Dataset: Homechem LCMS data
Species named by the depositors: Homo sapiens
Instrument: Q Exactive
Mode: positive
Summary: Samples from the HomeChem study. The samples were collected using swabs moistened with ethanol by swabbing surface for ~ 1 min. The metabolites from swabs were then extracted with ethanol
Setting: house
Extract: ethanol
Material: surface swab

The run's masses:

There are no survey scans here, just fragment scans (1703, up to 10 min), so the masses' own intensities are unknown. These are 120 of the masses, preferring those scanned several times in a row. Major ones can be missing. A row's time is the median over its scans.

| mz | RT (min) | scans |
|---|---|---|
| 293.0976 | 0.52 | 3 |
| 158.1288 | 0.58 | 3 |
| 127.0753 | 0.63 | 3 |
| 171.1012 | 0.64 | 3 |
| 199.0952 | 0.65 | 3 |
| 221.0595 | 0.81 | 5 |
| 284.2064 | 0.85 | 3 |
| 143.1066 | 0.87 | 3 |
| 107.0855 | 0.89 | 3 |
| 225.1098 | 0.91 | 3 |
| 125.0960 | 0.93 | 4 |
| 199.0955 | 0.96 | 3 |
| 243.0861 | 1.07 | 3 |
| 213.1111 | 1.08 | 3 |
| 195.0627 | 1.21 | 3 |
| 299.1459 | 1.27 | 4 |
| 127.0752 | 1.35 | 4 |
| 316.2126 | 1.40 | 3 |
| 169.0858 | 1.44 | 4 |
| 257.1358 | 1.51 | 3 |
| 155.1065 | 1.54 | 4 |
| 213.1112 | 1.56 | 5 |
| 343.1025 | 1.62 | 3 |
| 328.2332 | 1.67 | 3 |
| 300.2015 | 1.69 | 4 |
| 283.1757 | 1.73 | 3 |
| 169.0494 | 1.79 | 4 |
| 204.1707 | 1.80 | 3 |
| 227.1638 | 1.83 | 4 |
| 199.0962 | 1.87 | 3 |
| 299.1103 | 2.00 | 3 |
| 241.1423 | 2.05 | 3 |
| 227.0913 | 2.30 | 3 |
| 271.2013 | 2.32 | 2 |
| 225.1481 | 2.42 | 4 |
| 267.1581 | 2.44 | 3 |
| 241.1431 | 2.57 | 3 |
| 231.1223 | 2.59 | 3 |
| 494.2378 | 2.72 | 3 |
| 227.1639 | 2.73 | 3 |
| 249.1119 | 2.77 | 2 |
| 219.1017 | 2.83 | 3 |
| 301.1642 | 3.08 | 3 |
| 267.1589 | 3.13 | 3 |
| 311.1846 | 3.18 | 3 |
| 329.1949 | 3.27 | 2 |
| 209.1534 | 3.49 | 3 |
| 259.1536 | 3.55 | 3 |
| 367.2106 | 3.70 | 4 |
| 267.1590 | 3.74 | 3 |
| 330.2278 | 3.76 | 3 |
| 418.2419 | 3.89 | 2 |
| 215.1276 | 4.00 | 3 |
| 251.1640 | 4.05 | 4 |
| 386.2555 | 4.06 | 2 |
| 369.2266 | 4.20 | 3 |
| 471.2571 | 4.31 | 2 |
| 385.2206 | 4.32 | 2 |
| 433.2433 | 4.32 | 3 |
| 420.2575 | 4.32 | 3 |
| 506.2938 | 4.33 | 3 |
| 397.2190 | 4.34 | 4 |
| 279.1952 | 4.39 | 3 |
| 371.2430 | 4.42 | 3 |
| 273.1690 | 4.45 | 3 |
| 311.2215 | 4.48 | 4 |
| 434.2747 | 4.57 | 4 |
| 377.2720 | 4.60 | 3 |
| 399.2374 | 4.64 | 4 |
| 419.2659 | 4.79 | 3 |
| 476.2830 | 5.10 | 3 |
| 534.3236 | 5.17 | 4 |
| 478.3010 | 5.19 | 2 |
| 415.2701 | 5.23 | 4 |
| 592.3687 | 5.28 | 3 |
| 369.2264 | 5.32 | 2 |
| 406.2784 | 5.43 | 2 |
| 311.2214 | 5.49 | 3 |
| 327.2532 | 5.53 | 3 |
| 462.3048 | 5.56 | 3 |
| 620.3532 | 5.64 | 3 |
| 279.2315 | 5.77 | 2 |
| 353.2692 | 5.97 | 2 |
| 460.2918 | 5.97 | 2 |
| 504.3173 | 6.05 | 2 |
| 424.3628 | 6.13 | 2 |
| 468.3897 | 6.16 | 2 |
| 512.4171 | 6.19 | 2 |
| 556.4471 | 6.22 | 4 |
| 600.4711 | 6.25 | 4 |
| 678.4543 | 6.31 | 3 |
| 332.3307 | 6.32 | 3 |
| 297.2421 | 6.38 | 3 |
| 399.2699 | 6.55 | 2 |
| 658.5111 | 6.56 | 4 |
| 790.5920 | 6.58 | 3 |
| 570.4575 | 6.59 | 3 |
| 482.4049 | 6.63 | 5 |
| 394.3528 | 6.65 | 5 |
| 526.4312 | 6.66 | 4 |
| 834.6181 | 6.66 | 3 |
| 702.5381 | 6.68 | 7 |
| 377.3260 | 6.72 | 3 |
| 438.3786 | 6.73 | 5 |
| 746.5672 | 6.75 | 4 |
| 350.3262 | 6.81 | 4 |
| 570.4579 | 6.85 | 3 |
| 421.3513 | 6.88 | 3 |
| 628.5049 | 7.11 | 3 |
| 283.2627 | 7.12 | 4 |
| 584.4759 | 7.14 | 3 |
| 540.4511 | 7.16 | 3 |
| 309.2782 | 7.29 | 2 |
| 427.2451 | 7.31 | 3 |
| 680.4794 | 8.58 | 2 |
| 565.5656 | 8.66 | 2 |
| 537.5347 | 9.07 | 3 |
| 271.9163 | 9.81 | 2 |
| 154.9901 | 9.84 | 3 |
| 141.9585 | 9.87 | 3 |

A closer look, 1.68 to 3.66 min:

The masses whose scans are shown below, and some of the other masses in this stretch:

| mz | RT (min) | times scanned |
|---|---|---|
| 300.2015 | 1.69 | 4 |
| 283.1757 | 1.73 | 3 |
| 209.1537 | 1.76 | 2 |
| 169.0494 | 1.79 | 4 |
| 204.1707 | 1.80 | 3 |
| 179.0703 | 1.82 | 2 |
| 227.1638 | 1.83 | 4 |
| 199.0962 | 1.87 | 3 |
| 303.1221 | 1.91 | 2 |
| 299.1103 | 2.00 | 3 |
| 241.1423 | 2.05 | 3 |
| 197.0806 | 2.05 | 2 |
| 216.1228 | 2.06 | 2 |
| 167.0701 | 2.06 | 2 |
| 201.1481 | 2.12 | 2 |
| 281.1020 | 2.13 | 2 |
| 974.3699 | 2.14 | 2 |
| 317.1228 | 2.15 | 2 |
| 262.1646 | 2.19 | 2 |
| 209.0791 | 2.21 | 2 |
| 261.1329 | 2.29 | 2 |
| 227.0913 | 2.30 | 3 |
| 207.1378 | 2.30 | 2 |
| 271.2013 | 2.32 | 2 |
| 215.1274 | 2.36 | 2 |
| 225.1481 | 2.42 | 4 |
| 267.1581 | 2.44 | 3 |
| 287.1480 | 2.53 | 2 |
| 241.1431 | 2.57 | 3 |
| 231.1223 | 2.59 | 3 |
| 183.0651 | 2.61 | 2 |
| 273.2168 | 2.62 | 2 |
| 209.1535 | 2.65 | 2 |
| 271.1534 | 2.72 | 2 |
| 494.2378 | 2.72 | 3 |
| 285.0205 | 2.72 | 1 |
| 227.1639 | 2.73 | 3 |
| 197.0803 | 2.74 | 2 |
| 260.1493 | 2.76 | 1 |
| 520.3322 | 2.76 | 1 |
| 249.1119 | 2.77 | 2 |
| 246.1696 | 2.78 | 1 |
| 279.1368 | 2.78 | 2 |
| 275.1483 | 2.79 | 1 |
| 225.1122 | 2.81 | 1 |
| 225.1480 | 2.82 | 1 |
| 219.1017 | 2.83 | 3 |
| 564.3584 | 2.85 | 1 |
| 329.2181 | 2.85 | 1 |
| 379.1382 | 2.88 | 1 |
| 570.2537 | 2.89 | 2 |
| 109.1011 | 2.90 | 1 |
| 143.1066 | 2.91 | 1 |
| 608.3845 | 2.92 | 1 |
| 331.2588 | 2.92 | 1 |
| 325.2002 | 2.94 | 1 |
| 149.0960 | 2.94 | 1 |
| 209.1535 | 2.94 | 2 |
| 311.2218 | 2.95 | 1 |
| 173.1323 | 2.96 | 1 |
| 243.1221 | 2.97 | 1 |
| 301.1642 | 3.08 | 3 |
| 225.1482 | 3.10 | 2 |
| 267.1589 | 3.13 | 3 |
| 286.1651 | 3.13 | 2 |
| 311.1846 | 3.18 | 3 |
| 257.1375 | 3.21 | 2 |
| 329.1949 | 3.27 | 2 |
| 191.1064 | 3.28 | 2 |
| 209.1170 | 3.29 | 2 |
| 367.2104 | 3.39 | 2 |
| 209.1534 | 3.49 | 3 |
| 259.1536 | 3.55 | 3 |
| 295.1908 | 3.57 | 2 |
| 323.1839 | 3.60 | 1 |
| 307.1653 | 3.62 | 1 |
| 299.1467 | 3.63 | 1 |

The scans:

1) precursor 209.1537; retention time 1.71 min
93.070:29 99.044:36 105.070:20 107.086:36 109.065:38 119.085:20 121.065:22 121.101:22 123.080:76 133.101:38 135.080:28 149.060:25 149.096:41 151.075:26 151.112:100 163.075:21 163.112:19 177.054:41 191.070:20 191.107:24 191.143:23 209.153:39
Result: C13H21O2+; most likely C13H20O2 as [M+H]+. No structure assigned. Estimated probability 0.77.
Peaks:
- 209.153: C13H21O2+ (precursor)
- 191.143: C13H19O+
- 163.112: C11H15O+
- 151.112: C10H15O+
- 151.075: C9H11O2+
- 149.096: C10H13O+
- 133.101: C10H13+
- 123.080: C8H11O+
- 121.101: C9H13+
- 121.065: C8H9O+
- 119.085: C9H11+
- 109.065: C7H9O+
- 107.086: C8H11+
- 105.070: C8H9+
- 99.044: C5H7O2+
- 93.070: C7H9+

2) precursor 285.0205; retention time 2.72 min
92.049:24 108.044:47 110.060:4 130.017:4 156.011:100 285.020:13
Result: Putatively Sulfachloropyridazine (C10H9ClN4O2S, [M+H]+): Nc1ccc(S(=O)(=O)Nc2ccc(Cl)nn2)cc1. Class: Benzenoids / Benzene and substituted derivatives.
Peaks:
- 285.020: C10H10ClN4O2S+ (precursor)
- 156.011: C6H6NO2S+
- 130.017: C4H5ClN3+
- 110.060: C6H8NO+
- 108.044: C6H6NO+
- 92.049: C6H6N+

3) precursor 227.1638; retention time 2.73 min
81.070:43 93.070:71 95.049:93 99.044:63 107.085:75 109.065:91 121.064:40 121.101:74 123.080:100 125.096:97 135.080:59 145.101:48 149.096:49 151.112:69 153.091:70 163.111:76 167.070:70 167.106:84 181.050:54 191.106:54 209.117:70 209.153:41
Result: C13H23O3+; most likely C13H22O3 as [M+H]+. No structure assigned. Estimated probability 0.98.
Ranked candidates for C13H22O3 [M+H]+:
- CC1=CC(O)CC(C)(C)C1(O)C=CC(C)O: 0.10
- not listed: 0.90
Peaks:
- 209.153: C13H21O2+
- 167.106: C10H15O2+
- 163.111: C11H15O+
- 153.091: C9H13O2+
- 151.112: C10H15O+
- 149.096: C10H13O+
- 145.101: C11H13+
- 123.080: C8H11O+
- 121.101: C9H13+
- 121.064: C8H9O+
- 109.065: C7H9O+
- 107.085: C8H11+
- 99.044: C5H7O2+
- 95.049: C6H7O+
- 93.070: C7H9+
- 81.070: C6H9+

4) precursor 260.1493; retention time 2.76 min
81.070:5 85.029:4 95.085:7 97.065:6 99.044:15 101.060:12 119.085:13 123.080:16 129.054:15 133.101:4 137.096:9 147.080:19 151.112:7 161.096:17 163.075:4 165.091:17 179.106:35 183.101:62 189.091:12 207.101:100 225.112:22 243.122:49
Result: C12H22NO5+; most likely C12H18O5 as [M+NH4]+. No structure assigned. Estimated probability 0.99.
Ranked candidates for C12H18O5 [M+NH4]+:
- O=C(O)CC1CCC2OC3CC2(CCC3O)O1: 0.09
- 8-hydroxy-2,7-dimethyldeca-2,4-dienedioic acid, CC(=CC=CCC(C)C(O)CC(=O)O)C(=O)O: 0.04
- not listed: 0.87
Peaks:
- 243.122: C12H19O5+
- 225.112: C12H17O4+
- 207.101: C12H15O3+
- 189.091: C12H13O2+
- 183.101: C10H15O3+
- 179.106: C11H15O2+
- 165.091: C10H13O2+
- 163.075: C10H11O2+
- 161.096: C11H13O+
- 151.112: C10H15O+
- 147.080: C10H11O+
- 137.096: C9H13O+
- 129.054: C6H9O3+
- 123.080: C8H11O+
- 119.085: C9H11+
- 101.060: C5H9O2+
- 99.044: C5H7O2+
- 97.065: C6H9O+
- 95.085: C7H11+
- 85.029: C4H5O2+
- 81.070: C6H9+

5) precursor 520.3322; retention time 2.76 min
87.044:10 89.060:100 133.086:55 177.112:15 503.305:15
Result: C22H46O12, seen as [M+NH4]+. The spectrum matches undecaethylene glycol, OCCOCCOCCOCCOCCOCCOCCOCCOCCOCCOCCO (MSI level 2). Belongs to Organooxygen compounds.
Peaks:
- 503.305: C22H47O12+
- 177.112: C8H17O4+
- 133.086: C6H13O3+
- 89.060: C4H9O2+
- 87.044: C4H7O2+

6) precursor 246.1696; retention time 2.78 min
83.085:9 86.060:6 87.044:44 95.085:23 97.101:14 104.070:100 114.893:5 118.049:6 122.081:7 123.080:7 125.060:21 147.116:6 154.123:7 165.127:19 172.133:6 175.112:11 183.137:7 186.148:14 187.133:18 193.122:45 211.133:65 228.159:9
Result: Ion formula C12H24NO4+; adduct and structure open. Estimated probability 1.00.
Peaks:
- 228.159: C12H22NO3+
- 211.133: C12H19O3+
- 193.122: C12H17O2+
- 187.133: C10H19O3+
- 186.148: C10H20NO2+
- 183.137: C11H19O2+
- 175.112: C12H15O+
- 172.133: C9H18NO2+
- 165.127: C11H17O+
- 154.123: C9H16NO+
- 147.116: C11H15+
- 125.060: C7H9O2+
- 123.080: C8H11O+
- 97.101: C7H13+
- 95.085: C7H11+
- 87.044: C4H7O2+
- 83.085: C6H11+

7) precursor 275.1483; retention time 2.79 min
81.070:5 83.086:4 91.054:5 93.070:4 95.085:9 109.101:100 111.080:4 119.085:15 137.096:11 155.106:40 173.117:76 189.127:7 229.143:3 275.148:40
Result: Ion formula probably C13H23O6+. Estimated probability 0.88.
Peaks:
- 275.148: C13H23O6+ (precursor)
- 173.117: C9H17O3+
- 155.106: C9H15O2+
- 137.096: C9H13O+
- 119.085: C9H11+
- 109.101: C8H13+
- 95.085: C7H11+
- 91.054: C7H7+
- 81.070: C6H9+

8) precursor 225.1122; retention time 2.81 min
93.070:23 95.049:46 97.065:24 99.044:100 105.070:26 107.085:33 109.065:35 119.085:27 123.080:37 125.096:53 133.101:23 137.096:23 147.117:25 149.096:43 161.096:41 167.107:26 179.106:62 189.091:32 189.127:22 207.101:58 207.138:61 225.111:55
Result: Comes out with scan 4, and the two masses fit one molecule, C12H18O5, as [M+NH4]+ there and [M+H-H2O]+ here. So this ion is probably C12H17O4+.
Peaks:
- 225.111: C12H17O4+ (precursor)
- 207.101: C12H15O3+
- 189.091: C12H13O2+
- 179.106: C11H15O2+
- 167.107: C10H15O2+
- 161.096: C11H13O+
- 149.096: C10H13O+
- 147.117: C11H15+
- 137.096: C9H13O+
- 133.101: C10H13+
- 123.080: C8H11O+
- 119.085: C9H11+
- 109.065: C7H9O+
- 107.085: C8H11+
- 105.070: C8H9+
- 99.044: C5H7O2+
- 97.065: C6H9O+
- 95.049: C6H7O+
- 93.070: C7H9+

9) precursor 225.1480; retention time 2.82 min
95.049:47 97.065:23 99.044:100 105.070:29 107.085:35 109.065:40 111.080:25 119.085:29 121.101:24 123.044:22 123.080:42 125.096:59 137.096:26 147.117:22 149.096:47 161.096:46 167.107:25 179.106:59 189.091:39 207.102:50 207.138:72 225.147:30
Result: Ion formula C13H21O3+; adduct and structure open. Estimated probability 1.00.
Peaks:
- 225.147: C13H21O3+ (precursor)
- 207.138: C13H19O2+
- 179.106: C11H15O2+
- 167.107: C10H15O2+
- 161.096: C11H13O+
- 149.096: C10H13O+
- 147.117: C11H15+
- 137.096: C9H13O+
- 123.080: C8H11O+
- 123.044: C7H7O2+
- 121.101: C9H13+
- 119.085: C9H11+
- 111.080: C7H11O+
- 109.065: C7H9O+
- 107.085: C8H11+
- 105.070: C8H9+
- 99.044: C5H7O2+
- 97.065: C6H9O+
- 95.049: C6H7O+

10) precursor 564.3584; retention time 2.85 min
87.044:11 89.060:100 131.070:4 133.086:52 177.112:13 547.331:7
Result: Putatively dodecaethylene glycol (C24H50O13, [M+NH4]+): OCCOCCOCCOCCOCCOCCOCCOCCOCCOCCOCCOCCO. (Organooxygen compounds).
Peaks:
- 547.331: C24H51O13+
- 177.112: C8H17O4+
- 133.086: C6H13O3+
- 131.070: C6H11O3+
- 89.060: C4H9O2+
- 87.044: C4H7O2+

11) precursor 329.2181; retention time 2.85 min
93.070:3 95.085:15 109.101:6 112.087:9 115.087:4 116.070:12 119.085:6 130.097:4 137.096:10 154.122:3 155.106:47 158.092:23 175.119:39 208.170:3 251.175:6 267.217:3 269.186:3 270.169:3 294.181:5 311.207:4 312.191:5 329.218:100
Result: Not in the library, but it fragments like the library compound (CCCC=CC(=O)NC(CCCNC(=N)N)C(=O)O) offset by +58.0419 = +C3H6O. Likely C15H28N4O4, observed as [M+H]+. The link is tentative.
Peaks:
- 329.218: C15H29N4O4+ (precursor)
- 312.191: C15H26N3O4+
- 311.207: C15H27N4O3+
- 270.169: C14H24NO4+
- 269.186: C14H25N2O3+
- 251.175: C14H23N2O2+
- 175.119: C6H15N4O2+
- 158.092: C6H12N3O2+
- 155.106: C9H15O2+
- 137.096: C9H13O+
- 130.097: C5H12N3O+
- 116.070: C5H10NO2+
- 115.087: C5H11N2O+
- 112.087: C5H10N3+

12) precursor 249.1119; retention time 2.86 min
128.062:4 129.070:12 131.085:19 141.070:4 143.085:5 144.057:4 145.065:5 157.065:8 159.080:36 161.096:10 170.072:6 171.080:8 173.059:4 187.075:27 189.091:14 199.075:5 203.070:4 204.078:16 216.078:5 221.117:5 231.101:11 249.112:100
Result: Ion formula C14H17O4+; adduct and structure open. Estimated probability 1.00.
Peaks:
- 249.112: C14H17O4+ (precursor)
- 231.101: C14H15O3+
- 221.117: C13H17O3+
- 216.078: C13H12O3+•
- 204.078: C12H12O3+•
- 203.070: C12H11O3+
- 199.075: C13H11O2+
- 189.091: C12H13O2+
- 187.075: C12H11O2+
- 173.059: C11H9O2+
- 171.080: C12H11O+
- 170.072: C12H10O+•
- 161.096: C11H13O+
- 159.080: C11H11O+
- 157.065: C11H9O+
- 145.065: C10H9O+
- 144.057: C10H8O+•
- 143.085: C11H11+
- 141.070: C11H9+
- 131.085: C10H11+
- 129.070: C10H9+
- 128.062: C10H8+•

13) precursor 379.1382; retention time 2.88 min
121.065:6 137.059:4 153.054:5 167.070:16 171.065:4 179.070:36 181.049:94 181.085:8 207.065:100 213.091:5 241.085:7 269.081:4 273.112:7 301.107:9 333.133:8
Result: Ion formula C19H23O8+; adduct and structure open. Estimated probability 1.00.
Peaks:
- 333.133: C18H21O6+
- 301.107: C17H17O5+
- 273.112: C16H17O4+
- 241.085: C15H13O3+
- 213.091: C14H13O2+
- 207.065: C11H11O4+
- 181.049: C9H9O4+
- 179.070: C10H11O3+
- 171.065: C8H11O4+
- 167.070: C9H11O3+
- 153.054: C8H9O3+
- 121.065: C8H9O+

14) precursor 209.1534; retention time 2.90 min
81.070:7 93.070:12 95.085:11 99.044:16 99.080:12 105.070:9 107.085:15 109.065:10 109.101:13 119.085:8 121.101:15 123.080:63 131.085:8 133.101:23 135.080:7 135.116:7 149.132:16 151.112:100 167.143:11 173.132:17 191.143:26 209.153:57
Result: Ion formula C13H21O2+; adduct and structure open. Estimated probability 1.00.
Peaks:
- 209.153: C13H21O2+ (precursor)
- 191.143: C13H19O+
- 173.132: C13H17+
- 167.143: C11H19O+
- 151.112: C10H15O+
- 149.132: C11H17+
- 135.116: C10H15+
- 133.101: C10H13+
- 131.085: C10H11+
- 123.080: C8H11O+
- 121.101: C9H13+
- 119.085: C9H11+
- 109.101: C8H13+
- 109.065: C7H9O+
- 107.085: C8H11+
- 105.070: C8H9+
- 99.080: C6H11O+
- 99.044: C5H7O2+
- 95.085: C7H11+
- 93.070: C7H9+
- 81.070: C6H9+

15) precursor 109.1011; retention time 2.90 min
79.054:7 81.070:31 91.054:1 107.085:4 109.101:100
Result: Ion formula C8H13+; adduct and structure open. Estimated probability 1.00.
Peaks:
- 109.101: C8H13+ (precursor)
- 81.070: C6H9+
- 79.054: C6H7+

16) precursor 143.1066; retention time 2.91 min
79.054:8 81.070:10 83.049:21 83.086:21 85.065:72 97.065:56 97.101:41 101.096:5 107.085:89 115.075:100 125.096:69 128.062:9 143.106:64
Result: C8H15O2+; most likely C8H14O2 as [M+H]+. No structure assigned. Estimated probability 0.77.
Peaks:
- 143.106: C8H15O2+ (precursor)
- 115.075: C6H11O2+
- 107.085: C8H11+
- 101.096: C6H13O+
- 97.101: C7H13+
- 97.065: C6H9O+
- 85.065: C5H9O+
- 83.086: C6H11+
- 83.049: C5H7O+
- 81.070: C6H9+
- 79.054: C6H7+

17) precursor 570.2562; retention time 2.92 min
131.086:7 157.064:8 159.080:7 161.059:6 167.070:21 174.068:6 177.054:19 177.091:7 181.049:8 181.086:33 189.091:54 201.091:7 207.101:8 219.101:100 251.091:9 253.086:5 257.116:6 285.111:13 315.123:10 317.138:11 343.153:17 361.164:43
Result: C27H40NO12+; most likely C27H36O12 as [M+NH4]+. No structure assigned. Estimated probability 0.93.
Peaks:
- 361.164: C20H25O6+
- 343.153: C20H23O5+
- 317.138: C18H21O5+
- 315.123: C18H19O5+
- 285.111: C17H17O4+
- 257.116: C16H17O3+
- 253.086: C16H13O3+
- 251.091: C13H15O5+
- 219.101: C13H15O3+
- 207.101: C12H15O3+
- 201.091: C13H13O2+
- 189.091: C12H13O2+
- 181.086: C10H13O3+
- 181.049: C9H9O4+
- 177.091: C11H13O2+
- 177.054: C10H9O3+
- 167.070: C9H11O3+
- 161.059: C10H9O2+
- 159.080: C11H11O+
- 157.064: C11H9O+
- 131.086: C10H11+

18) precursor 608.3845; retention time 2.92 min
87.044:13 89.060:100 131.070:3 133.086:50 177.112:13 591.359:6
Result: C26H54O14, [M+NH4]+: HO-PEG13-OH or an isomer (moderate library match). OCCOCCOCCOCCOCCOCCOCCOCCOCCOCCOCCOCCOCCO.
Peaks:
- 177.112: C8H17O4+
- 133.086: C6H13O3+
- 89.060: C4H9O2+
- 87.044: C4H7O2+

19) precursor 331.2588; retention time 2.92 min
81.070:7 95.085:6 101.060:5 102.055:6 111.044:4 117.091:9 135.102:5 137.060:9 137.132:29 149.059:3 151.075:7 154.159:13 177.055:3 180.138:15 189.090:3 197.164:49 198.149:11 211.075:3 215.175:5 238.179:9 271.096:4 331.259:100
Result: C17H35N2O4+; most likely C17H34N2O4 as [M+H]+. No structure assigned. Estimated probability 0.79.
Peaks:
- 331.259: C17H35N2O4+ (precursor)
- 238.179: C14H24NO2+
- 215.175: C11H23N2O2+
- 198.149: C11H20NO2+
- 197.164: C11H21N2O+
- 180.138: C11H18NO+
- 154.159: C10H20N+
- 151.075: C9H11O2+
- 149.059: C9H9O2+
- 137.132: C10H17+
- 137.060: C8H9O2+
- 135.102: C6H15O3+
- 117.091: C6H13O2+
- 111.044: C6H7O2+
- 102.055: C4H8NO2+
- 101.060: C5H9O2+
- 95.085: C7H11+
- 81.070: C6H9+

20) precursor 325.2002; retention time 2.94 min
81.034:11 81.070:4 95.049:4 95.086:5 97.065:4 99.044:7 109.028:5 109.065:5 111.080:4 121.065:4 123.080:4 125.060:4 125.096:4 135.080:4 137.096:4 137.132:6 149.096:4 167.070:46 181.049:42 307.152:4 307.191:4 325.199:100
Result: Precursor ion composition C18H29O5+; no structure assigned.
Peaks:
- 325.199: C18H29O5+ (precursor)
- 307.191: C18H27O4+
- 181.049: C9H9O4+
- 167.070: C9H11O3+
- 149.096: C10H13O+
- 137.132: C10H17+
- 137.096: C9H13O+
- 125.060: C7H9O2+
- 123.080: C8H11O+
- 121.065: C8H9O+
- 111.080: C7H11O+
- 109.065: C7H9O+
- 109.028: C6H5O2+
- 99.044: C5H7O2+
- 97.065: C6H9O+
- 95.086: C7H11+
- 95.049: C6H7O+
- 81.070: C6H9+
- 81.034: C5H5O+

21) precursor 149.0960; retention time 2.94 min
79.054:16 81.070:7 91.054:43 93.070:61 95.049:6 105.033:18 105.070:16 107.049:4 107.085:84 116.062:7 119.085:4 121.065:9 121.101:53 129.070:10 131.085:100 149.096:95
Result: Ion formula C10H13O+; adduct and structure open. Estimated probability 1.00.
Peaks:
- 149.096: C10H13O+ (precursor)
- 131.085: C10H11+
- 121.101: C9H13+
- 121.065: C8H9O+
- 119.085: C9H11+
- 107.085: C8H11+
- 105.070: C8H9+
- 105.033: C7H5O+
- 95.049: C6H7O+
- 93.070: C7H9+
- 91.054: C7H7+
- 81.070: C6H9+
- 79.054: C6H7+

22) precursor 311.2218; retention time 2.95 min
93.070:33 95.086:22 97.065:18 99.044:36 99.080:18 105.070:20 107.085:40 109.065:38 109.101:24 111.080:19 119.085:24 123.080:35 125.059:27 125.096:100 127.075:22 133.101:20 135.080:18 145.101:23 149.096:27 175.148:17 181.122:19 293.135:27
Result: Ion formula C18H31O4+; adduct and structure open. Estimated probability 1.00.
Peaks:
- 181.122: C11H17O2+
- 175.148: C13H19+
- 149.096: C10H13O+
- 145.101: C11H13+
- 133.101: C10H13+
- 127.075: C7H11O2+
- 125.059: C7H9O2+
- 123.080: C8H11O+
- 119.085: C9H11+
- 111.080: C7H11O+
- 109.101: C8H13+
- 109.065: C7H9O+
- 107.085: C8H11+
- 105.070: C8H9+
- 99.080: C6H11O+
- 99.044: C5H7O2+
- 97.065: C6H9O+
- 95.086: C7H11+
- 93.070: C7H9+

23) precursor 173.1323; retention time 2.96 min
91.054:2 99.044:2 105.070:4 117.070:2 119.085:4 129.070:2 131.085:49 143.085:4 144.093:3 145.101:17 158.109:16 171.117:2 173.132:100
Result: Ion formula C13H17+; adduct and structure open. Estimated probability 1.00.
Ranked candidates:
- 4,6,7-trimethyl-1,2,3,4-tetrahydronaphthalen-1-ol, Cc1cc2c(cc1C)C(O)CCC2C as [M+H-H2O]+: 0.10
- 2,2,4,7-tetramethyl-1,3-dihydroinden-1-ol, Cc1ccc(C)c2c1CC(C)(C)C2O as [M+H-H2O]+: 0.04
- 1,1,6-Trimethyl-1,2-dihydronaphthalene, Cc1ccc2c(c1)C=CCC2(C)C as [M+H]+: 0.03
- not listed: 0.83
Peaks:
- 173.132: C13H17+ (precursor)
- 158.109: C12H14+•
- 145.101: C11H13+
- 143.085: C11H11+
- 131.085: C10H11+
- 129.070: C10H9+
- 119.085: C9H11+
- 117.070: C9H9+
- 105.070: C8H9+
- 91.054: C7H7+

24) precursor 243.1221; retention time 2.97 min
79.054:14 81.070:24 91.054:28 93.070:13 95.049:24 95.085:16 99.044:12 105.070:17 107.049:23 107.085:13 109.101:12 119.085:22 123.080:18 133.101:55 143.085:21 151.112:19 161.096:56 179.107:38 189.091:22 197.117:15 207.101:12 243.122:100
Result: Ion formula C12H19O5+; adduct and structure open. Estimated probability 1.00.
Peaks:
- 243.122: C12H19O5+ (precursor)
- 207.101: C12H15O3+
- 197.117: C11H17O3+
- 189.091: C12H13O2+
- 179.107: C11H15O2+
- 161.096: C11H13O+
- 151.112: C10H15O+
- 143.085: C11H11+
- 133.101: C10H13+
- 123.080: C8H11O+
- 119.085: C9H11+
- 109.101: C8H13+
- 107.085: C8H11+
- 107.049: C7H7O+
- 105.070: C8H9+
- 99.044: C5H7O2+
- 95.085: C7H11+
- 95.049: C6H7O+
- 93.070: C7H9+
- 91.054: C7H7+
- 81.070: C6H9+
- 79.054: C6H7+

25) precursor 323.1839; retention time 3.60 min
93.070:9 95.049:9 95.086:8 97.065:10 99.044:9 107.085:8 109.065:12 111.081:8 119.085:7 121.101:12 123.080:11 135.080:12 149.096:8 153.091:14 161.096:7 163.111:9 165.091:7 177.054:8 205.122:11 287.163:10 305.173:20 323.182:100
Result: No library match. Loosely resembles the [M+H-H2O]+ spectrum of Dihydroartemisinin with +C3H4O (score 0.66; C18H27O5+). Ranked ion formulas (unconfirmed): C18H27O5+ 0.80. If C18H27O5+: fragment formulas: 287.163 C18H23O3+, 205.122 C13H17O2+, 177.054 C10H9O3+, 165.091 C10H13O2+, 163.111 C11H15O+, 161.096 C11H13O+, 153.091 C9H13O2+, 149.096 C10H13O+, 123.080 C8H11O+, 121.101 C9H13+, 119.085 C9H11+, 111.081 C7H11O+, 109.065 C7H9O+, 107.085 C8H11+, 99.044 C5H7O2+, 97.065 C6H9O+, 95.086 C7H11+, 95.049 C6H7O+, 93.070 C7H9+. Losses from the precursor: H2O to 305.173, 2 H2O to 287.163.

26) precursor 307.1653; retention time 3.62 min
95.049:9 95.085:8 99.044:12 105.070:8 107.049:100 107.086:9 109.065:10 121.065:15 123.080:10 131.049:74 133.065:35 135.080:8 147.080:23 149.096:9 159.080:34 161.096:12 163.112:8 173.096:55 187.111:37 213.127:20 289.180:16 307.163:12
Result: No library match. Formula: undetermined. Low-mass fragments fit 163.112 C11H15O+, 149.096 C10H13O+, 123.080 C8H11O+, 121.065 C8H9O+, 109.065 C7H9O+, 107.086 C8H11+, 107.049 C7H7O+, 105.070 C8H9+, 99.044 C5H7O2+, 95.085 C7H11+, 95.049 C6H7O+.

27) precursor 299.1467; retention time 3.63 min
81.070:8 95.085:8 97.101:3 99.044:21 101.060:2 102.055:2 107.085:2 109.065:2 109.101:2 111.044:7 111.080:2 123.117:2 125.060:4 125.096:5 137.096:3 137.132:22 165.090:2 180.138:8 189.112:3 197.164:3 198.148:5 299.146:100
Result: Ion formula probably C13H24NaO6+. Another ion of the same compound would help confirm this. Estimated probability 0.56.
Peaks:
- 299.146: C13H24NaO6+ (precursor)
- 189.112: C9H17O4+
- 165.090: C10H13O2+
- 137.132: C10H17+
- 137.096: C9H13O+
- 125.060: C7H9O2+
- 123.117: C9H15+
- 111.080: C7H11O+
- 111.044: C6H7O2+
- 109.101: C8H13+
- 109.065: C7H9O+
- 107.085: C8H11+
- 101.060: C5H9O2+
- 99.044: C5H7O2+
- 97.101: C7H13+
- 95.085: C7H11+
- 81.070: C6H9+

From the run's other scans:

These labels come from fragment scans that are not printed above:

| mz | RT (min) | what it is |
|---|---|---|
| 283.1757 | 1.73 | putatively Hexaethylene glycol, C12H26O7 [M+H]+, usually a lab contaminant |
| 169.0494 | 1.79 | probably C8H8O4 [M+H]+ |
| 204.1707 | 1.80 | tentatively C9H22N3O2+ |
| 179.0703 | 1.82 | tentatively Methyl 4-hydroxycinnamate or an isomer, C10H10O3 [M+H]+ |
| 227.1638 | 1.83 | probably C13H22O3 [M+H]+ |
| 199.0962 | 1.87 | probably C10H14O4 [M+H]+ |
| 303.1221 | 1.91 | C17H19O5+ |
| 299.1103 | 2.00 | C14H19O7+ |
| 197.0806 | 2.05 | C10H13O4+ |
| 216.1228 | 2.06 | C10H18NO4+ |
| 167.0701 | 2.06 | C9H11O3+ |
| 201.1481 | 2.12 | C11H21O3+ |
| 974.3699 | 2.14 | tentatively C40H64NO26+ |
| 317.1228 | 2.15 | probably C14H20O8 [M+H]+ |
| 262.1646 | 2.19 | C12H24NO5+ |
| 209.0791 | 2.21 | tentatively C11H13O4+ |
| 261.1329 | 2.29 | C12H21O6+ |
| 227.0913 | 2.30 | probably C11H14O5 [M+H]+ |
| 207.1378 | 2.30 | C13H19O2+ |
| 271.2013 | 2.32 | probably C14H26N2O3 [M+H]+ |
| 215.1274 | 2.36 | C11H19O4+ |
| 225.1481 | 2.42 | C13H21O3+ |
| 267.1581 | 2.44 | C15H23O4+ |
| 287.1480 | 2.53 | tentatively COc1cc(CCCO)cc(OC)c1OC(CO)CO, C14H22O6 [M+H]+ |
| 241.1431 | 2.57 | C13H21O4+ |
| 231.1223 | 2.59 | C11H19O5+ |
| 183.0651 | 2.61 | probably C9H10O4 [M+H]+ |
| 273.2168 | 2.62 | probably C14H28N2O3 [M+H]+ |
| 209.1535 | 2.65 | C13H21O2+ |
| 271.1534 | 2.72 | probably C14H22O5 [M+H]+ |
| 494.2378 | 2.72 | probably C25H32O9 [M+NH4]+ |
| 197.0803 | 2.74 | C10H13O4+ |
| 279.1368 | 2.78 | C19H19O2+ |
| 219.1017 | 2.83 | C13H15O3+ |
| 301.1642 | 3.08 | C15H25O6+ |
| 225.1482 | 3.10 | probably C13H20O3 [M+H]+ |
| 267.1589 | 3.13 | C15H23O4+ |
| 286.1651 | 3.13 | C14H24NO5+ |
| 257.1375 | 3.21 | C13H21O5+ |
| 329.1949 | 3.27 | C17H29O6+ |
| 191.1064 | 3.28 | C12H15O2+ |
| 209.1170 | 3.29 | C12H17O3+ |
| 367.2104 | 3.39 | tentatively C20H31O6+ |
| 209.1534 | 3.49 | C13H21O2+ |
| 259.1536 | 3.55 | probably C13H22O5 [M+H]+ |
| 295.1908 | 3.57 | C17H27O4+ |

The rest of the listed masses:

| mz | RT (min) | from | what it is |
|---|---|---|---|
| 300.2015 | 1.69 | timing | probably [M+NH4]+ of the molecule that gives 283.1757 (putatively Hexaethylene glycol), usually a lab contaminant |
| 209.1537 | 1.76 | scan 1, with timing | probably [M+H-H2O]+ of the molecule that gives 227.1638 (C13H22O3) |
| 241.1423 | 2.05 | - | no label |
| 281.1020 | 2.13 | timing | probably [M+H-2H2O]+ of the molecule that gives 317.1228 (C14H20O8) |
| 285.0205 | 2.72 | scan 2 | putatively Sulfachloropyridazine, C10H9ClN4O2S [M+H]+, often an added standard |
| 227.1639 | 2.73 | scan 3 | probably C13H22O3 [M+H]+ |
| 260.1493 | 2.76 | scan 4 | probably C12H18O5 [M+NH4]+ |
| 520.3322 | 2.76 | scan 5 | putatively undecaethylene glycol, C22H46O12 [M+NH4]+, usually a lab contaminant |
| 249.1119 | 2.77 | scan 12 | C14H17O4+ |
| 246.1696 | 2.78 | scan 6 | C12H24NO4+ |
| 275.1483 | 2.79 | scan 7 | tentatively C13H23O6+ |
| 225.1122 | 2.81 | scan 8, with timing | probably [M+H-H2O]+ of the molecule that gives 260.1493 (C12H18O5) |
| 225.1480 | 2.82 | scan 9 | C13H21O3+ |
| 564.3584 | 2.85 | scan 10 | putatively dodecaethylene glycol, C24H50O13 [M+NH4]+, usually a lab contaminant |
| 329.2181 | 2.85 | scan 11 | probably C15H28N4O4 [M+H]+ |
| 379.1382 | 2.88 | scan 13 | C19H23O8+ |
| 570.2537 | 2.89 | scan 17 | probably C27H36O12 [M+NH4]+ |
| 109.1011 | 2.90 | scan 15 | C8H13+ |
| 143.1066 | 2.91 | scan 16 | probably C8H14O2 [M+H]+ |
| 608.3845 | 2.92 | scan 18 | tentatively HO-PEG13-OH or an isomer, C26H54O14 [M+NH4]+, usually a lab contaminant |
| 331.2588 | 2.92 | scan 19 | probably C17H34N2O4 [M+H]+ |
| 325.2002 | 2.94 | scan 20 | C18H29O5+ |
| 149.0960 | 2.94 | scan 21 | C10H13O+ |
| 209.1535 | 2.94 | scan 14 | C13H21O2+ |
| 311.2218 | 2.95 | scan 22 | C18H31O4+ |
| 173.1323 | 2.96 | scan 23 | C13H17+ |
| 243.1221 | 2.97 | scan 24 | C12H19O5+ |
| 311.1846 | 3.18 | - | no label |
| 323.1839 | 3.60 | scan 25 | no label |
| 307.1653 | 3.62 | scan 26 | no label |
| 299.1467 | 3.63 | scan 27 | tentatively C13H24NaO6+ |

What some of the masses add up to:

- At 1.73 min, 2 masses probably come from one molecule, putatively Hexaethylene glycol (C12H26O7), usually a lab contaminant: 283.1757 [M+H]+ and 300.2015 [M+NH4]+.
- At 1.83 min, 2 masses probably come from one molecule, C13H22O3: 227.1638 [M+H]+ and 209.1537 [M+H-H2O]+.
- At 2.15 min, 2 masses probably come from one molecule, C14H20O8: 317.1228 [M+H]+ and 281.1020 [M+H-2H2O]+.
- At 2.76 min, 2 masses probably come from one molecule, C12H18O5: 260.1493 [M+NH4]+ and 225.1122 [M+H-H2O]+.